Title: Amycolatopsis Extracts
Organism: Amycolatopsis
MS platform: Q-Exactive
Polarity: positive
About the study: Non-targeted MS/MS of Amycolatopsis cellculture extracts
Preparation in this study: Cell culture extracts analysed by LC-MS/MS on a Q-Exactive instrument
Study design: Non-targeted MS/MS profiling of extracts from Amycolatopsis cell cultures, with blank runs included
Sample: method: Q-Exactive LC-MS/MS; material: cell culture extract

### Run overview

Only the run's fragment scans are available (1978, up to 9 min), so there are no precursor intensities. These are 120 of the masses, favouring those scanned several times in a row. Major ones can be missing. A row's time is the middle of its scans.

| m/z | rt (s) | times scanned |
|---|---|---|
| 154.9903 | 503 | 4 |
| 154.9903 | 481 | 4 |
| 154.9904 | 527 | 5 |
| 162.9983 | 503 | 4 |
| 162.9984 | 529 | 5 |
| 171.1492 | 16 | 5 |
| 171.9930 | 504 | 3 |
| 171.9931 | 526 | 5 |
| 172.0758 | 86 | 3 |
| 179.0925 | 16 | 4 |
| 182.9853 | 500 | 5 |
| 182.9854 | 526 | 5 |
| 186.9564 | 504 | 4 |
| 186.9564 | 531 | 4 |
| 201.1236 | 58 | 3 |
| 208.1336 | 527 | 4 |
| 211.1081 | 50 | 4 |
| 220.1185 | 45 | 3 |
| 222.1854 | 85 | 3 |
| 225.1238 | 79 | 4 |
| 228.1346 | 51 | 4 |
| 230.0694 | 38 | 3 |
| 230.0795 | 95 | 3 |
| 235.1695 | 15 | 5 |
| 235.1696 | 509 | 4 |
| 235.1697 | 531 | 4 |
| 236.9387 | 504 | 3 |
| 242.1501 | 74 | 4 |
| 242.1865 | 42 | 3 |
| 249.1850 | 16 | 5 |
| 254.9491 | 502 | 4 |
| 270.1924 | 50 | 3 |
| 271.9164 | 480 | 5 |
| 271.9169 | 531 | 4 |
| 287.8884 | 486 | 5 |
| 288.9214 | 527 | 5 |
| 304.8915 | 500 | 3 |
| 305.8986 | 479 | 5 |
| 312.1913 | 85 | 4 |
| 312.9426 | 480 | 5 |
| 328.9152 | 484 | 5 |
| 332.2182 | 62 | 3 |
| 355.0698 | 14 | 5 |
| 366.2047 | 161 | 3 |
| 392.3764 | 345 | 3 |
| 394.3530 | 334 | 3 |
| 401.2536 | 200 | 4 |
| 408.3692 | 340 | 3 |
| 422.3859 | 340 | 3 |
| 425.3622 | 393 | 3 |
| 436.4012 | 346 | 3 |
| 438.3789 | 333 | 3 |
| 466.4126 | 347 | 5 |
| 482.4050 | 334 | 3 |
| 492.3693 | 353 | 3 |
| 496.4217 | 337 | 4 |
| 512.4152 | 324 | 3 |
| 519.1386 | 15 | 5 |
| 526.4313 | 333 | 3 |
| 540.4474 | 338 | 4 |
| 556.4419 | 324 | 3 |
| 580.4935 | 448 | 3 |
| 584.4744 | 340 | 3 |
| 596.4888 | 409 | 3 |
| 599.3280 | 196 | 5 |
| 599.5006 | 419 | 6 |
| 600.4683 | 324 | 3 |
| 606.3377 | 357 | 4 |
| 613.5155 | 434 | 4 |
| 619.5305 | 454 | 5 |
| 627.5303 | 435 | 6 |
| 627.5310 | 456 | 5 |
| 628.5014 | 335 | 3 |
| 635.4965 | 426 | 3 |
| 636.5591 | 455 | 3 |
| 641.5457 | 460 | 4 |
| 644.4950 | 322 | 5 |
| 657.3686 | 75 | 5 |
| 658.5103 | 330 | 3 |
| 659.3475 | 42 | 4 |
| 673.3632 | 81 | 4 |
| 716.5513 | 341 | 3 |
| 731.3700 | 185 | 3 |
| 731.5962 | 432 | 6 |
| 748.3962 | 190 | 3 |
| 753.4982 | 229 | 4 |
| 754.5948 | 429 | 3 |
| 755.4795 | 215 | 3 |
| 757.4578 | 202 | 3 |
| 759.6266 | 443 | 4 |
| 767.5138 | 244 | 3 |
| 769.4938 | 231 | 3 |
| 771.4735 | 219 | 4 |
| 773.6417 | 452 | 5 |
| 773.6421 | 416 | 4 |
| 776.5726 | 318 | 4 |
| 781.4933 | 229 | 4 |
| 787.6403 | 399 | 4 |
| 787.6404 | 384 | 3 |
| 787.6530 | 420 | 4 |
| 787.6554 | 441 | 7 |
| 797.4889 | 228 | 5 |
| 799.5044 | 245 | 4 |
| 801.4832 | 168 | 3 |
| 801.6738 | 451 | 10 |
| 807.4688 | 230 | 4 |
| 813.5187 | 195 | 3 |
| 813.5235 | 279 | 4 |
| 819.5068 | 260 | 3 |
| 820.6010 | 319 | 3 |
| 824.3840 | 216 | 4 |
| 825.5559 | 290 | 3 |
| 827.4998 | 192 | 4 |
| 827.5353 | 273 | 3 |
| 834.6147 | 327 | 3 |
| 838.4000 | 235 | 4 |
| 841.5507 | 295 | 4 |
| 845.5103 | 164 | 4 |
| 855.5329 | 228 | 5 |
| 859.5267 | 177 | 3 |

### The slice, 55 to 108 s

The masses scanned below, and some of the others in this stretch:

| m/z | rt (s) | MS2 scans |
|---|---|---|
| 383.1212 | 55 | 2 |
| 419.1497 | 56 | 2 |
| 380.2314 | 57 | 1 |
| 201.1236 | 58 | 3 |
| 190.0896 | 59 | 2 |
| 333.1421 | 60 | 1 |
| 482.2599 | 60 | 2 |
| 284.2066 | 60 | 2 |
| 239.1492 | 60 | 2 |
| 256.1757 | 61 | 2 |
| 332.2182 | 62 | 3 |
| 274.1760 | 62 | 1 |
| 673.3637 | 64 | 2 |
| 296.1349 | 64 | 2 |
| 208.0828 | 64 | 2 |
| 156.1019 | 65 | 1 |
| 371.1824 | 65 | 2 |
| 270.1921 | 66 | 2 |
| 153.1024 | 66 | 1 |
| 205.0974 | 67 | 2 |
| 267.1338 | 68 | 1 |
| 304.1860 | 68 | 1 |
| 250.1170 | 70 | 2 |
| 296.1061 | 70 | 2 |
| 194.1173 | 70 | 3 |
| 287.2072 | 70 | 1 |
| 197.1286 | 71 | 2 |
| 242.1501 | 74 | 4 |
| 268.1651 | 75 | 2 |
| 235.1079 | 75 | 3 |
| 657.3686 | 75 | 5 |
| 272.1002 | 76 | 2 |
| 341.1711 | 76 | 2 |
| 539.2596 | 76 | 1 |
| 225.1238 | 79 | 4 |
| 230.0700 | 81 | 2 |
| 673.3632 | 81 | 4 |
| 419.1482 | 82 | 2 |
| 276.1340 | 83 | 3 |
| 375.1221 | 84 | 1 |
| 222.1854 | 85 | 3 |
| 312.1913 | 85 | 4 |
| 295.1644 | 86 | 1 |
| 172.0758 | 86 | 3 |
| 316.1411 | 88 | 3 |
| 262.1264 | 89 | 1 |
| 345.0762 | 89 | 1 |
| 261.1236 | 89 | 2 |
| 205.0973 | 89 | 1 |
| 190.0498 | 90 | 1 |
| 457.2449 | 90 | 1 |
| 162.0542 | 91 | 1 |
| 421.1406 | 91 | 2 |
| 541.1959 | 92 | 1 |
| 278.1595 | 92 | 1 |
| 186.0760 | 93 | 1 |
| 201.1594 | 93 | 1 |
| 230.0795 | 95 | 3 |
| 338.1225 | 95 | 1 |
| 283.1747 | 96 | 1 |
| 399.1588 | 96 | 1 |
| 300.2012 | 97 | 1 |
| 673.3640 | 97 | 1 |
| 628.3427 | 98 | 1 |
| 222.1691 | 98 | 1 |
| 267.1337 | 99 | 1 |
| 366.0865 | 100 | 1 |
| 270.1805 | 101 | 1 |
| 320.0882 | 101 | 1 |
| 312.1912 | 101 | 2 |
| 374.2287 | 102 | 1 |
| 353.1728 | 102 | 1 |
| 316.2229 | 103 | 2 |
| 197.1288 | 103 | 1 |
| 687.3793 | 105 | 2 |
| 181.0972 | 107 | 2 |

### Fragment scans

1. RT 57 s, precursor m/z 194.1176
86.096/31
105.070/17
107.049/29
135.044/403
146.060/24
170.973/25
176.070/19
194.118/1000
The ion is C11H16NO2+.
Fragment ions:
  86.096 = C5H12N+ loss of C6H4O2
  105.070 = C8H9+ loss of C3H7NO2
  107.049 = C7H7O+ loss of C4H9NO
  135.044 = C8H7O2+ loss of C3H9N
  146.060 = C9H8NO+
  194.118 = C11H16NO2+ (precursor)

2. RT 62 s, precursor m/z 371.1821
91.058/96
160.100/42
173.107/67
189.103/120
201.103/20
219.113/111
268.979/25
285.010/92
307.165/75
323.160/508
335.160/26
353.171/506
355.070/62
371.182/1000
Ranked ion formulas (unconfirmed): C17H27N2O7+ 0.68; C18H23N6O3+ 0.10. The first would be C17H26N2O7 as [M+H]+. Assuming C17H27N2O7+: assigned product ions: 353.171 C17H25N2O6+, 335.160 C17H23N2O5+, 323.160 C16H23N2O5+, 307.165 C16H23N2O4+, 219.113 C12H15N2O2+, 189.103 C11H13N2O+, 173.107 C11H13N2+. Mass differences fit H2O to 353.171, CH2O2 + H2O to 307.165.

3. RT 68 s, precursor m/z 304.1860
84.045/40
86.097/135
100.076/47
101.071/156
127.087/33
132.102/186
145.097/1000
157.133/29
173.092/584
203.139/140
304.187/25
C13H26N3O5+; most likely C13H25N3O5 as [M+H]+. No structure assigned.
Structure candidates for C13H25N3O5 [M+H]+, most likely first:
  Thr-Ala-Leu, CC(C)CC(NC(=O)C(C)NC(=O)C(N)C(C)O)C(=O)O (10%)
  Thr-Ala-Ile, CCC(C)C(NC(=O)C(C)NC(=O)C(N)C(C)O)C(=O)O (10%)
  other (80%)
Fragment ions:
  86.097 = C5H12N+
  100.076 = C5H10NO+
  101.071 = C4H9N2O+
  132.102 = C6H14NO2+ loss of C7H12N2O3
  145.097 = C6H13N2O2+ loss of C7H13NO3
  173.092 = C7H13N2O3+ loss of C6H13NO2
  203.139 = C9H19N2O3+ loss of C4H7NO2
  304.187 = C13H26N3O5+ (precursor)

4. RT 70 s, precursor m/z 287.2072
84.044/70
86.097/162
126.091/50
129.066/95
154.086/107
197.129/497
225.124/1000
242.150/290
Ranked ion formulas (unconfirmed): C13H27N4O3+ 0.32. Mass differences fit C2H7N to 242.150. Fragments with one fitting formula: 129.066 C5H9N2O2+, 86.097 C5H12N+, 84.044 C4H6NO+. Commonly read as 86.097 (leucine or isoleucine immonium), though other structures fit.

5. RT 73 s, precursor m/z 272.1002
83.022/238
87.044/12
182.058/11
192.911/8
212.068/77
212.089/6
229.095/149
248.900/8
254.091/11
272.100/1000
C12H15N3NaO3+; most likely C12H15N3O3 as [M+Na]+. No structure assigned.
Fragment ions:
  87.044 = C4H7O2+ loss of C8H8N3NaO
  182.058 = C10H9NNaO+ loss of C2H6N2O2
  212.068 = C11H11NNaO2+ loss of CH4N2O
  229.095 = C11H14N2NaO2+ loss of HNCO
  254.091 = C12H13N3NaO2+ loss of H2O
  272.100 = C12H15N3NaO3+ (precursor)

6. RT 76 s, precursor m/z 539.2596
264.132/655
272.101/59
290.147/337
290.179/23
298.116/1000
Ranked ion formulas (unconfirmed): C26H39N2O10+ 0.13.

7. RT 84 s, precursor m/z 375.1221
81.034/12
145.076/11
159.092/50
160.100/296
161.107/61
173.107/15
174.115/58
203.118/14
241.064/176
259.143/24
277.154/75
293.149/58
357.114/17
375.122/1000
Ranked ion formulas (unconfirmed): C15H23N2O7S+ 0.33. Fragments with one fitting formula: 161.107 C10H13N2+, 159.092 C10H11N2+. Commonly read as 159.092 (tryptophan immonium), though other structures fit.

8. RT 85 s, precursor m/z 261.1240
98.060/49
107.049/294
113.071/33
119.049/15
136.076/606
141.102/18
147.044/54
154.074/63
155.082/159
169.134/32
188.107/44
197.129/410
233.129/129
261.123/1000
[M+H]+ of C14H16N2O3. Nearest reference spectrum cyclo(tyrosyl-prolyl), C1CCN2C(=O)C(Cc3ccc(O)cc3)N=C(O)C12; the fit is partial, so an isomer is as likely. Class: Organic acids and derivatives > Carboxylic acids and derivatives.
Fragment ions:
  98.060 = C5H8NO+ loss of C9H9NO2
  107.049 = C7H7O+ loss of C7H10N2O2
  113.071 = C5H9N2O+ loss of C9H8O2
  119.049 = C8H7O+ loss of C6H10N2O2
  136.076 = C8H10NO+ loss of C6H7NO2
  147.044 = C9H7O2+ loss of C5H10N2O
  154.074 = C7H10N2O2+•
  155.082 = C7H11N2O2+ loss of C7H6O
  188.107 = C12H14NO+ loss of C2H3NO2
  233.129 = C13H17N2O2+ loss of CO
  261.123 = C14H17N2O3+ (precursor)

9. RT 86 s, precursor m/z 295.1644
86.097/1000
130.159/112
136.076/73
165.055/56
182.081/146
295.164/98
[M+H]+ of C15H22N2O4; a weak lead is H-Leu-Tyr-OH, CC(C)CC(N)C(=O)NC(Cc1ccc(O)cc1)C(=O)O or something close to it. Likely class: Carboxylic acids and derivatives.
Fragment ions:
  86.097 = C5H12N+
  136.076 = C8H10NO+ loss of C7H13NO3
  165.055 = C9H9O3+ loss of C6H14N2O
  182.081 = C9H12NO3+ loss of C6H11NO
  295.164 = C15H23N2O4+ (precursor)

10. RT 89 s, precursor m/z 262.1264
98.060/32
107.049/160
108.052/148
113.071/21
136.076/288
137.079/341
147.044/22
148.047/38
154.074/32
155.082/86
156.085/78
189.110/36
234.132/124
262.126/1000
Ion formula probably C14H17N2O3+. What was isolated is the M+1 isotope of that ion.

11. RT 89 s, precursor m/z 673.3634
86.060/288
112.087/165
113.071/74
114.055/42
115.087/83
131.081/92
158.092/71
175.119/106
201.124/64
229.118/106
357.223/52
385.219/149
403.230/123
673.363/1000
C27H49N10O10+; most likely C27H48N10O10 as [M+H]+. No structure assigned.
Structure candidates for C27H48N10O10 [M+H]+, most likely first:
  Salinichelin C, CCC(=O)NC(CCCN(O)C(C)=O)C(=O)NC(CCCN=C(N)N)C(=O)N(O)CCCC1NC(=O)C(CCCN(O)C=O)NC1=O (23%)
  CCCC(=O)NC(CCCN(O)C=O)C(=O)NC(CCCNC(=N)N)C(=O)N(O)CCCC1NC(=O)C(CCCN(O)C=O)NC1=O (in silico) (4%)
  other (73%)
Fragment ions:
  86.060 = C4H8NO+
  112.087 = C5H10N3+
  113.071 = C5H9N2O+
  114.055 = C5H8NO2+
  115.087 = C5H11N2O+
  131.081 = C5H11N2O2+
  158.092 = C6H12N3O2+
  175.119 = C6H15N4O2+
  201.124 = C9H17N2O3+
  229.118 = C10H17N2O4+
  673.363 = C27H49N10O10+ (precursor)

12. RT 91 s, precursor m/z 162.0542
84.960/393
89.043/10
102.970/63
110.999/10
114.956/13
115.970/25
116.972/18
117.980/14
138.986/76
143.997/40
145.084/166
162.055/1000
The ion is C9H8NO2+. May be an in-source fragment.

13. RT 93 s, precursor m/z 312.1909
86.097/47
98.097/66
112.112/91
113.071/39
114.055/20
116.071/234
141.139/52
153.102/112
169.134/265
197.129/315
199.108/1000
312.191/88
Appears at about the same time as scan 9, and the two masses fit one molecule, C15H22N2O4, as [M+H]+ there and [M+NH4]+ here. So this ion is probably C15H26N3O4+.
Structure candidates for C15H25N3O4 [M+H]+, most likely first:
  CC(C)CC1NC(C)N(CC(=O)N2CCCC2C(=O)O)C1=O (in silico) (14%)
  CC=C(NC(=O)C(N)CC(C)C)C(=O)N1CCCC1C(=O)O (in silico) (3%)
  other (83%)
Fragment ions:
  86.097 = C5H12N+
  98.097 = C6H12N+
  112.112 = C7H14N+
  116.071 = C5H10NO2+ loss of C10H16N2O2
  141.139 = C8H17N2+ loss of C7H9NO4
  153.102 = C8H13N2O+ loss of C7H13NO3
  169.134 = C9H17N2O+ loss of C6H9NO3
  197.129 = C10H17N2O2+ loss of C5H9NO2
  199.108 = C9H15N2O3+ loss of C6H11NO
  312.191 = C15H26N3O4+ (precursor)

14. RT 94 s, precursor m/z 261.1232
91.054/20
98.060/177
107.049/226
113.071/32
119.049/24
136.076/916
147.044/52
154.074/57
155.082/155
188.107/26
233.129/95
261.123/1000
Level 2: cyclo(tyrosyl-prolyl) | C14H16N2O3 | [M+H]+ | c1cc(O)ccc1CC1N=C(O)C2CCCN2C1=O. Compound class: Organic acids and derivatives > Carboxylic acids and derivatives.
Fragment ions:
  98.060 = C5H8NO+ loss of C9H9NO2
  107.049 = C7H7O+ hydroxybenzyl
  113.071 = C5H9N2O+ loss of C9H8O2
  119.049 = C8H7O+ loss of C6H10N2O2
  136.076 = C8H10NO+ tyrosine immonium
  147.044 = C9H7O2+ loss of C5H10N2O
  155.082 = C7H11N2O2+ loss of C7H6O
  188.107 = C12H14NO+ loss of C2H3NO2
  233.129 = C13H17N2O2+ loss of CO
  261.123 = C14H17N2O3+ (precursor)

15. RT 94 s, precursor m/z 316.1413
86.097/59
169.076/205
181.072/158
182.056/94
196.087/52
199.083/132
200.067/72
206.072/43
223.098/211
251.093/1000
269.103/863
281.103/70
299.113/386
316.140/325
C15H18N5O3+; most likely C15H17N5O3 as [M+H]+. No structure assigned.
Fragment ions:
  86.097 = C5H12N+
  169.076 = C11H9N2+ loss of C4H9N3O3
  181.072 = C7H9N4O2+ loss of C8H9NO
  182.056 = C7H8N3O3+ loss of C8H10N2
  196.087 = C12H10N3+ loss of C3H8N2O3
  199.083 = C7H11N4O3+ loss of C8H7N
  206.072 = C13H8N3+
  223.098 = C13H11N4+ loss of C2H7NO3
  251.093 = C14H11N4O+
  269.103 = C14H13N4O2+ loss of CH5NO
  281.103 = C15H13N4O2+ loss of H2O + NH3
  299.113 = C15H15N4O3+ loss of NH3
  316.140 = C15H18N5O3+ (precursor)

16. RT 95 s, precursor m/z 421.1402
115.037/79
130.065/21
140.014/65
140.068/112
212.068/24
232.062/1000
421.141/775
C18H26N2NaO6S+; most likely C18H26N2O6S as [M+Na]+. No structure assigned.
Fragment ions:
  115.037 = C3H8NaO3+
  140.068 = C5H11NNaO2+
  421.141 = C18H26N2NaO6S+ (precursor)

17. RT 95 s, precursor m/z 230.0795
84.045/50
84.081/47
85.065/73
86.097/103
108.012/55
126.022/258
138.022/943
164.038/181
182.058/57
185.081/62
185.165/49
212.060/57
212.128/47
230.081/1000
Fragments with one fitting formula: 86.097 C5H12N+, 85.065 C5H9O+, 84.081 C5H10N+, 84.045 C4H6NO+.

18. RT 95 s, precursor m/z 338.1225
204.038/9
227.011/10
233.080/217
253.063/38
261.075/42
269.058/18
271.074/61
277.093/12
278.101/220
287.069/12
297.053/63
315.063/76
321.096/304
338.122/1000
C15H17N5NaO3+; most likely C15H17N5O3 as [M+Na]+. No structure assigned. This ion alone may not settle the call.
Fragment ions:
  233.080 = C12H10N4Na+ loss of C3H7NO3
  261.075 = C13H10N4NaO+ loss of C2H7NO2
  278.101 = C13H13N5NaO+ loss of C2H4O2
  321.096 = C15H14N4NaO3+ loss of NH3
  338.122 = C15H17N5NaO3+ (precursor)

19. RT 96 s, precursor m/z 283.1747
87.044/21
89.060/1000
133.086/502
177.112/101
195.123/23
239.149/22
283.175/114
Putatively Hexaethylene glycol (C12H26O7, [M+H]+): OCCOCCOCCOCCOCCOCCO. Compound class: Organooxygen compounds.
Fragment ions:
  87.044 = C4H7O2+
  89.060 = C4H9O2+ loss of C8H18O5
  133.086 = C6H13O3+ loss of C6H14O4
  177.112 = C8H17O4+ loss of C4H10O3
  195.123 = C8H19O5+ loss of C4H8O2
  239.149 = C10H23O6+ loss of C2H4O
  283.175 = C12H27O7+ (precursor)

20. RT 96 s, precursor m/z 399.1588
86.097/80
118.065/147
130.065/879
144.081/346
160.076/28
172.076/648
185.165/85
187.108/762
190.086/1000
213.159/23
Elutes with scan 16, and together they fit one molecule, C18H26N2O6S, as [M+Na]+ there and [M+H]+ here. So this ion is probably C18H27N2O6S+.
Structure candidates for C18H26N2O6S [M+H]+, most likely first:
  CC(O)C(=O)N1C(CN(C(C)C)S(C)(=O)=O)C(c2ccccc2)C1C(=O)O (in silico) (12%)
  other (88%)
Fragment ions:
  86.097 = C5H12N+
  118.065 = C8H8N+
  130.065 = C9H8N+
  144.081 = C10H10N+
  172.076 = C11H10NO+
  185.165 = C10H21N2O+
  187.108 = C8H15N2O3+
  190.086 = C11H12NO2+

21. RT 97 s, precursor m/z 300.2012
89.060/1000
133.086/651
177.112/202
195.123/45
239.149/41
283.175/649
Elutes with scan 19, and the two masses fit one molecule, C12H26O7, as [M+H]+ there and [M+NH4]+ here. C12H26O7, seen as [M+NH4]+; assigned to Hexaethylene glycol, OCCOCCOCCOCCOCCOCCO. Likely class: Organooxygen compounds.
Structure candidates for C12H26O7 [M+NH4]+, most likely first:
  Hexaethylene glycol, OCCOCCOCCOCCOCCOCCO (95%)
  other (5%)
Fragment ions:
  89.060 = C4H9O2+
  133.086 = C6H13O3+
  195.123 = C8H19O5+ loss of C4H11NO2
  239.149 = C10H23O6+ loss of C2H7NO
  283.175 = C12H27O7+ loss of NH3

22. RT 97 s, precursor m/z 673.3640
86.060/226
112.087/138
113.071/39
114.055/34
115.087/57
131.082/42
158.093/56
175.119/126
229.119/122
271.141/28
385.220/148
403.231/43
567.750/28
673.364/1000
C27H49N10O10+; most likely C27H48N10O10 as [M+H]+. No structure assigned.
Structure candidates for C27H48N10O10 [M+H]+, most likely first:
  Salinichelin C, CCC(=O)NC(CCCN(O)C(C)=O)C(=O)NC(CCCN=C(N)N)C(=O)N(O)CCCC1NC(=O)C(CCCN(O)C=O)NC1=O (23%)
  CCCC(=O)NC(CCCN(O)C=O)C(=O)NC(CCCNC(=N)N)C(=O)N(O)CCCC1NC(=O)C(CCCN(O)C=O)NC1=O (in silico) (4%)
  other (73%)
Fragment ions:
  86.060 = C4H8NO+
  112.087 = C5H10N3+
  113.071 = C5H9N2O+
  114.055 = C5H8NO2+
  115.087 = C5H11N2O+
  131.082 = C5H11N2O2+
  158.093 = C6H12N3O2+
  175.119 = C6H15N4O2+
  673.364 = C27H49N10O10+ (precursor)

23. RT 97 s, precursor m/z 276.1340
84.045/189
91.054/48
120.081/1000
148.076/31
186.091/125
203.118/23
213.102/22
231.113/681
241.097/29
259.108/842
The ion is C14H18N3O3+. Likely class: Carboxylic acids and derivatives.
Fragment ions:
  84.045 = C4H6NO+ loss of C10H12N2O2
  91.054 = C7H7+ loss of C7H11N3O3
  120.081 = C8H10N+ loss of C6H8N2O3
  186.091 = C12H12NO+ loss of C2H6N2O2
  231.113 = C13H15N2O2+ loss of CH3NO
  259.108 = C14H15N2O3+ loss of NH3

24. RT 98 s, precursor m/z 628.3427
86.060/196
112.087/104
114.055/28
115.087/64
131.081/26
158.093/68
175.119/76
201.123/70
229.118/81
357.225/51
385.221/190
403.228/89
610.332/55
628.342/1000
Ranked ion formulas (unconfirmed): C26H46N9O9+ 0.08. Mass differences fit H2O to 610.332. Fragments with one fitting formula: 131.081 C5H11N2O2+, 115.087 C5H11N2O+, 114.055 C5H8NO2+, 112.087 C5H10N3+, 86.060 C4H8NO+.

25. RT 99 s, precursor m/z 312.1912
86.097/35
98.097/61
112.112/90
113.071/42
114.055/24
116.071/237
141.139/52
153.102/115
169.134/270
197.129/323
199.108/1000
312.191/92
C15H26N3O4+; most likely C15H25N3O4 as [M+H]+. No structure assigned. Likely class: Carboxylic acids and derivatives.
Structure candidates for C15H25N3O4 [M+H]+, most likely first:
  CC(C)CC1NC(C)N(CC(=O)N2CCCC2C(=O)O)C1=O (in silico) (14%)
  CC=C(NC(=O)C(N)CC(C)C)C(=O)N1CCCC1C(=O)O (in silico) (3%)
  other (83%)
Fragment ions:
  98.097 = C6H12N+
  112.112 = C7H14N+
  113.071 = C5H9N2O+ loss of C10H17NO3
  116.071 = C5H10NO2+ loss of C10H16N2O2
  141.139 = C8H17N2+ loss of C7H9NO4
  153.102 = C8H13N2O+ loss of C7H13NO3
  169.134 = C9H17N2O+ loss of C6H9NO3
  197.129 = C10H17N2O2+ loss of C5H9NO2
  199.108 = C9H15N2O3+ loss of C6H11NO
  312.191 = C15H26N3O4+ (precursor)

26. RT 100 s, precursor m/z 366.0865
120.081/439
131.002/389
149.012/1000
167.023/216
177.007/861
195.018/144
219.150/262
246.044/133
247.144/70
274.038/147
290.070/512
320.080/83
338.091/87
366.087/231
Fragments with one fitting formula: 120.081 C8H10N+. Commonly read as 120.081 (phenylalanine immonium), though other structures fit.

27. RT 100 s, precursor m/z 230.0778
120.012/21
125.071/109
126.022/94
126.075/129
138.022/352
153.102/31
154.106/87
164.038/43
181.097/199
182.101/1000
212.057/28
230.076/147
Ion formula probably C11H13NNaO3+. This ion alone may not settle the call. Some main peaks are unassigned, so the spectrum may be mixed.

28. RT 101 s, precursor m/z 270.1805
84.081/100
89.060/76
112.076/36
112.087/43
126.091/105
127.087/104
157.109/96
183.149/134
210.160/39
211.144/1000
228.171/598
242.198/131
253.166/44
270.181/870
C13H24N3O3+; most likely C13H23N3O3 as [M+H]+. No structure assigned. Likely class: Carboxylic acids and derivatives.
Structure candidates for C13H23N3O3 [M+H]+, most likely first:
  CC(=O)NCCCCC1NC(=O)C(C(C)C)NC1=O (in silico) (16%)
  other (84%)
Fragment ions:
  84.081 = C5H10N+ loss of C8H14N2O3
  112.087 = C5H10N3+ loss of C8H14O3
  126.091 = C7H12NO+ loss of C6H12N2O2
  127.087 = C6H11N2O+ loss of C7H13NO2
  183.149 = C10H19N2O+ loss of C3H5NO2
  211.144 = C11H19N2O2+ loss of C2H5NO
  228.171 = C11H22N3O2+ loss of C2H2O
  270.181 = C13H24N3O3+ (precursor)

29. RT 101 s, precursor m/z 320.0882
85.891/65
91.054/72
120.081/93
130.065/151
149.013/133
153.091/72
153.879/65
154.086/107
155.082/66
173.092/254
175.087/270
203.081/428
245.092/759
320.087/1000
Ranked ion formulas (unconfirmed): C14H14N3O6+ 0.86. The first would be C14H13N3O6 as [M+H]+. Assuming C14H14N3O6+: fragment formulas: 245.092 C13H13N2O3+, 203.081 C11H11N2O2+, 175.087 C10H11N2O+, 130.065 C9H8N+, 120.081 C8H10N+, 91.054 C7H7+.

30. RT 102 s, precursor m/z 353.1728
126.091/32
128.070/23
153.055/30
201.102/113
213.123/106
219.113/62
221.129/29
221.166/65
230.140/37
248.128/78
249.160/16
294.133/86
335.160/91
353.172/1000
C17H25N2O6+; most likely C17H24N2O6 as [M+H]+. No structure assigned. A better scan would help confirm this.
Fragment ions:
  126.091 = C7H12NO+
  128.070 = C6H10NO2+
  153.055 = C8H9O3+
  201.102 = C12H13N2O+ loss of C5H12O5
  213.123 = C10H17N2O3+ loss of C7H8O3
  219.113 = C12H15N2O2+ loss of C5H10O4
  221.129 = C12H17N2O2+ loss of C5H8O4
  221.166 = C13H21N2O+ loss of C4H4O5
  230.140 = C11H20NO4+ loss of C6H5NO2
  248.128 = C14H18NO3+ loss of C3H7NO3
  249.160 = C14H21N2O2+ loss of C3H4O4
  294.133 = C15H20NO5+ loss of C2H5NO
  335.160 = C17H23N2O5+ loss of H2O
  353.172 = C17H25N2O6+ (precursor)

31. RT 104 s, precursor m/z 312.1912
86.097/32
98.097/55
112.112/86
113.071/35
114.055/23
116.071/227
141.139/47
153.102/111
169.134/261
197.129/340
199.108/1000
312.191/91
C15H26N3O4+; most likely C15H25N3O4 as [M+H]+. No structure assigned. Likely class: Carboxylic acids and derivatives.
Structure candidates for C15H25N3O4 [M+H]+, most likely first:
  CC(C)CC1NC(C)N(CC(=O)N2CCCC2C(=O)O)C1=O (in silico) (14%)
  CC=C(NC(=O)C(N)CC(C)C)C(=O)N1CCCC1C(=O)O (in silico) (3%)
  other (83%)
Fragment ions:
  98.097 = C6H12N+
  112.112 = C7H14N+
  116.071 = C5H10NO2+ loss of C10H16N2O2
  141.139 = C8H17N2+ loss of C7H9NO4
  153.102 = C8H13N2O+ loss of C7H13NO3
  169.134 = C9H17N2O+ loss of C6H9NO3
  197.129 = C10H17N2O2+ loss of C5H9NO2
  199.108 = C9H15N2O3+ loss of C6H11NO
  312.191 = C15H26N3O4+ (precursor)

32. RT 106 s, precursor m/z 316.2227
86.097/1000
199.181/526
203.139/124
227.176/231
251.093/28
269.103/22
C15H30N3O4+; most likely C15H29N3O4 as [M+H]+. No structure assigned. Likely class: Polypeptides.
Structure candidates for C15H29N3O4 [M+H]+, most likely first:
  Ile-Ile-Ala, CCC(C)C(N)C(=O)NC(C(=O)NC(C)C(=O)O)C(C)CC (9%)
  Leu-Leu-Ala, CC(C)CC(N)C(=O)NC(CC(C)C)C(=O)NC(C)C(=O)O (6%)
  Ile-Leu-Ala, CCC(C)C(N)C(=O)NC(CC(C)C)C(=O)NC(C)C(=O)O (6%)
  Leu-Ile-Ala, CCC(C)C(NC(=O)C(N)CC(C)C)C(=O)NC(C)C(=O)O (5%)
  other (74%)
Fragment ions:
  86.097 = C5H12N+
  199.181 = C11H23N2O+ loss of C4H7NO3
  203.139 = C9H19N2O3+ loss of C6H11NO
  227.176 = C12H23N2O2+ loss of C3H7NO2

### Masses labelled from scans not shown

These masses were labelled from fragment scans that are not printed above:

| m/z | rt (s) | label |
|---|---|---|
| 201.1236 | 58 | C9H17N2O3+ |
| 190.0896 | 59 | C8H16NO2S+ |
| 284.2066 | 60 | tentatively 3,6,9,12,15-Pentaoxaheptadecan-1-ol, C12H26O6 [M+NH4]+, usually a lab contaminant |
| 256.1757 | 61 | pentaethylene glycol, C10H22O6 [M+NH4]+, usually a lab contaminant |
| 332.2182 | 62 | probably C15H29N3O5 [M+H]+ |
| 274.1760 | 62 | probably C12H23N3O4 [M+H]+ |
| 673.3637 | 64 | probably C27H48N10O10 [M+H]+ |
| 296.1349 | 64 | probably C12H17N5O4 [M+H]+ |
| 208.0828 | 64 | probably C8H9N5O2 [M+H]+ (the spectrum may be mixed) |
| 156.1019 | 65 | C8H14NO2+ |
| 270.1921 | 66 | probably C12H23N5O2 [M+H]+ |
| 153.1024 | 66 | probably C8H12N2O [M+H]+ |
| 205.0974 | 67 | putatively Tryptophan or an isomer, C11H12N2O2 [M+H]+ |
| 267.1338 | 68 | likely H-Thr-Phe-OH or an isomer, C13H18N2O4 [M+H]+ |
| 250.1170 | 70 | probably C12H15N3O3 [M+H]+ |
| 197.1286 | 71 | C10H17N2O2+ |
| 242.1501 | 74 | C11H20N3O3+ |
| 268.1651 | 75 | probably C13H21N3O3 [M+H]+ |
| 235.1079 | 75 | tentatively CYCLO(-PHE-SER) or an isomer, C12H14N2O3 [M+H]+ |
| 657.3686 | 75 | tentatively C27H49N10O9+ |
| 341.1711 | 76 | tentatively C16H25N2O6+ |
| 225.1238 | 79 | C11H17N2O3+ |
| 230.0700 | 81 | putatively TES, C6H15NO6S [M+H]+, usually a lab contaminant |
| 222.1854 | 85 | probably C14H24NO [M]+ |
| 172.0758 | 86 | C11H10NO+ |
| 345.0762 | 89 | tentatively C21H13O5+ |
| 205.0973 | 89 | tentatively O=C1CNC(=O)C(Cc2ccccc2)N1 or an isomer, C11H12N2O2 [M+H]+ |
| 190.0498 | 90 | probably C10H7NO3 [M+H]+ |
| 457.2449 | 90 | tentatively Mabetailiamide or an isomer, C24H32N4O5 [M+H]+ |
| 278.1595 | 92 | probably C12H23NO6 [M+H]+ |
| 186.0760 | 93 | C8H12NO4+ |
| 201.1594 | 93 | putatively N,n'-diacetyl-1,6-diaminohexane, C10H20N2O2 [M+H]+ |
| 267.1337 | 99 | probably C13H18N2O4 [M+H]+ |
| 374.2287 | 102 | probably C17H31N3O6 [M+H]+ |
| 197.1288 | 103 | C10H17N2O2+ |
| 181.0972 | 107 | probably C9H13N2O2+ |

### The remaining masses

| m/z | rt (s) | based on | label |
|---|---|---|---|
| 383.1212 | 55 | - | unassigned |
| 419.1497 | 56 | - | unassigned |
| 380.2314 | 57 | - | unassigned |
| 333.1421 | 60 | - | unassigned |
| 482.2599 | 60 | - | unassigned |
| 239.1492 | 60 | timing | probably [M+H]+ of the molecule that gives 256.1757 (pentaethylene glycol), usually a lab contaminant |
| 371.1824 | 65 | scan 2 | unassigned |
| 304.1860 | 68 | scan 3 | probably C13H25N3O5 [M+H]+ |
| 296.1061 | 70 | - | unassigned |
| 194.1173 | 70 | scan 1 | C11H16NO2+ |
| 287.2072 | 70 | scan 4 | unassigned |
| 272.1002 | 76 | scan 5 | probably C12H15N3O3 [M+Na]+ |
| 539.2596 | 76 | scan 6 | unassigned |
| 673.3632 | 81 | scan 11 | probably C27H48N10O10 [M+H]+ |
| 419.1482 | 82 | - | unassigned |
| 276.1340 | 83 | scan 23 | C14H18N3O3+ |
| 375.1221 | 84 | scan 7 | unassigned |
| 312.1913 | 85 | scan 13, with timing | probably [M+NH4]+ of the molecule that gives 295.1644 (tentatively H-Leu-Tyr-OH or an isomer) |
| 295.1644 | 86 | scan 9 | tentatively H-Leu-Tyr-OH or an isomer, C15H22N2O4 [M+H]+ |
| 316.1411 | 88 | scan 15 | probably C15H17N5O3 [M+H]+ |
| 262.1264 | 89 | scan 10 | perhaps an isotope peak of C14H17N2O3+ |
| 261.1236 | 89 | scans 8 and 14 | putatively cyclo(tyrosyl-prolyl), C14H16N2O3 [M+H]+ |
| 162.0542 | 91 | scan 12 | probably C9H8NO2+ |
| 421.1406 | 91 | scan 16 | probably C18H26N2O6S [M+Na]+ |
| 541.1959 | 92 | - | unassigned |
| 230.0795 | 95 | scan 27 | tentatively C11H13NNaO3+ (the spectrum may be mixed) |
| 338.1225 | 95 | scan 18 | probably C15H17N5O3 [M+Na]+ |
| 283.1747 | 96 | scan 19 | putatively Hexaethylene glycol, C12H26O7 [M+H]+, usually a lab contaminant |
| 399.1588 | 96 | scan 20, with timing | probably [M+H]+ of the molecule that gives 421.1406 (C18H26N2O6S) |
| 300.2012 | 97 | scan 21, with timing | probably [M+NH4]+ of the molecule that gives 283.1747 (putatively Hexaethylene glycol), usually a lab contaminant |
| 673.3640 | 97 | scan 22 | probably C27H48N10O10 [M+H]+ |
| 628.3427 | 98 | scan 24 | unassigned |
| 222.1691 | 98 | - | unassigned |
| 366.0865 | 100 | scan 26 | unassigned |
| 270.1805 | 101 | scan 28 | probably C13H23N3O3 [M+H]+ |
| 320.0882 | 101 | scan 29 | unassigned |
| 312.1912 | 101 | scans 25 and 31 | probably C15H25N3O4 [M+H]+ |
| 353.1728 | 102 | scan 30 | probably C17H24N2O6 [M+H]+ |
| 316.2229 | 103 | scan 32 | probably C15H29N3O4 [M+H]+ |
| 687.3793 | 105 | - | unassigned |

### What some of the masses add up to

- At 61 s, 2 masses probably come from one molecule, pentaethylene glycol (C10H22O6), usually a lab contaminant: 256.1757 [M+NH4]+ and 239.1492 [M+H]+.
- At 86 s, 2 masses probably come from one molecule, tentatively H-Leu-Tyr-OH or an isomer (C15H22N2O4): 295.1644 [M+H]+ and 312.1913 [M+NH4]+.
- At 91 s, 2 masses probably come from one molecule, C18H26N2O6S: 421.1406 [M+Na]+ and 399.1588 [M+H]+.
- At 96 s, 2 masses probably come from one molecule, putatively Hexaethylene glycol (C12H26O7), usually a lab contaminant: 283.1747 [M+H]+ and 300.2012 [M+NH4]+.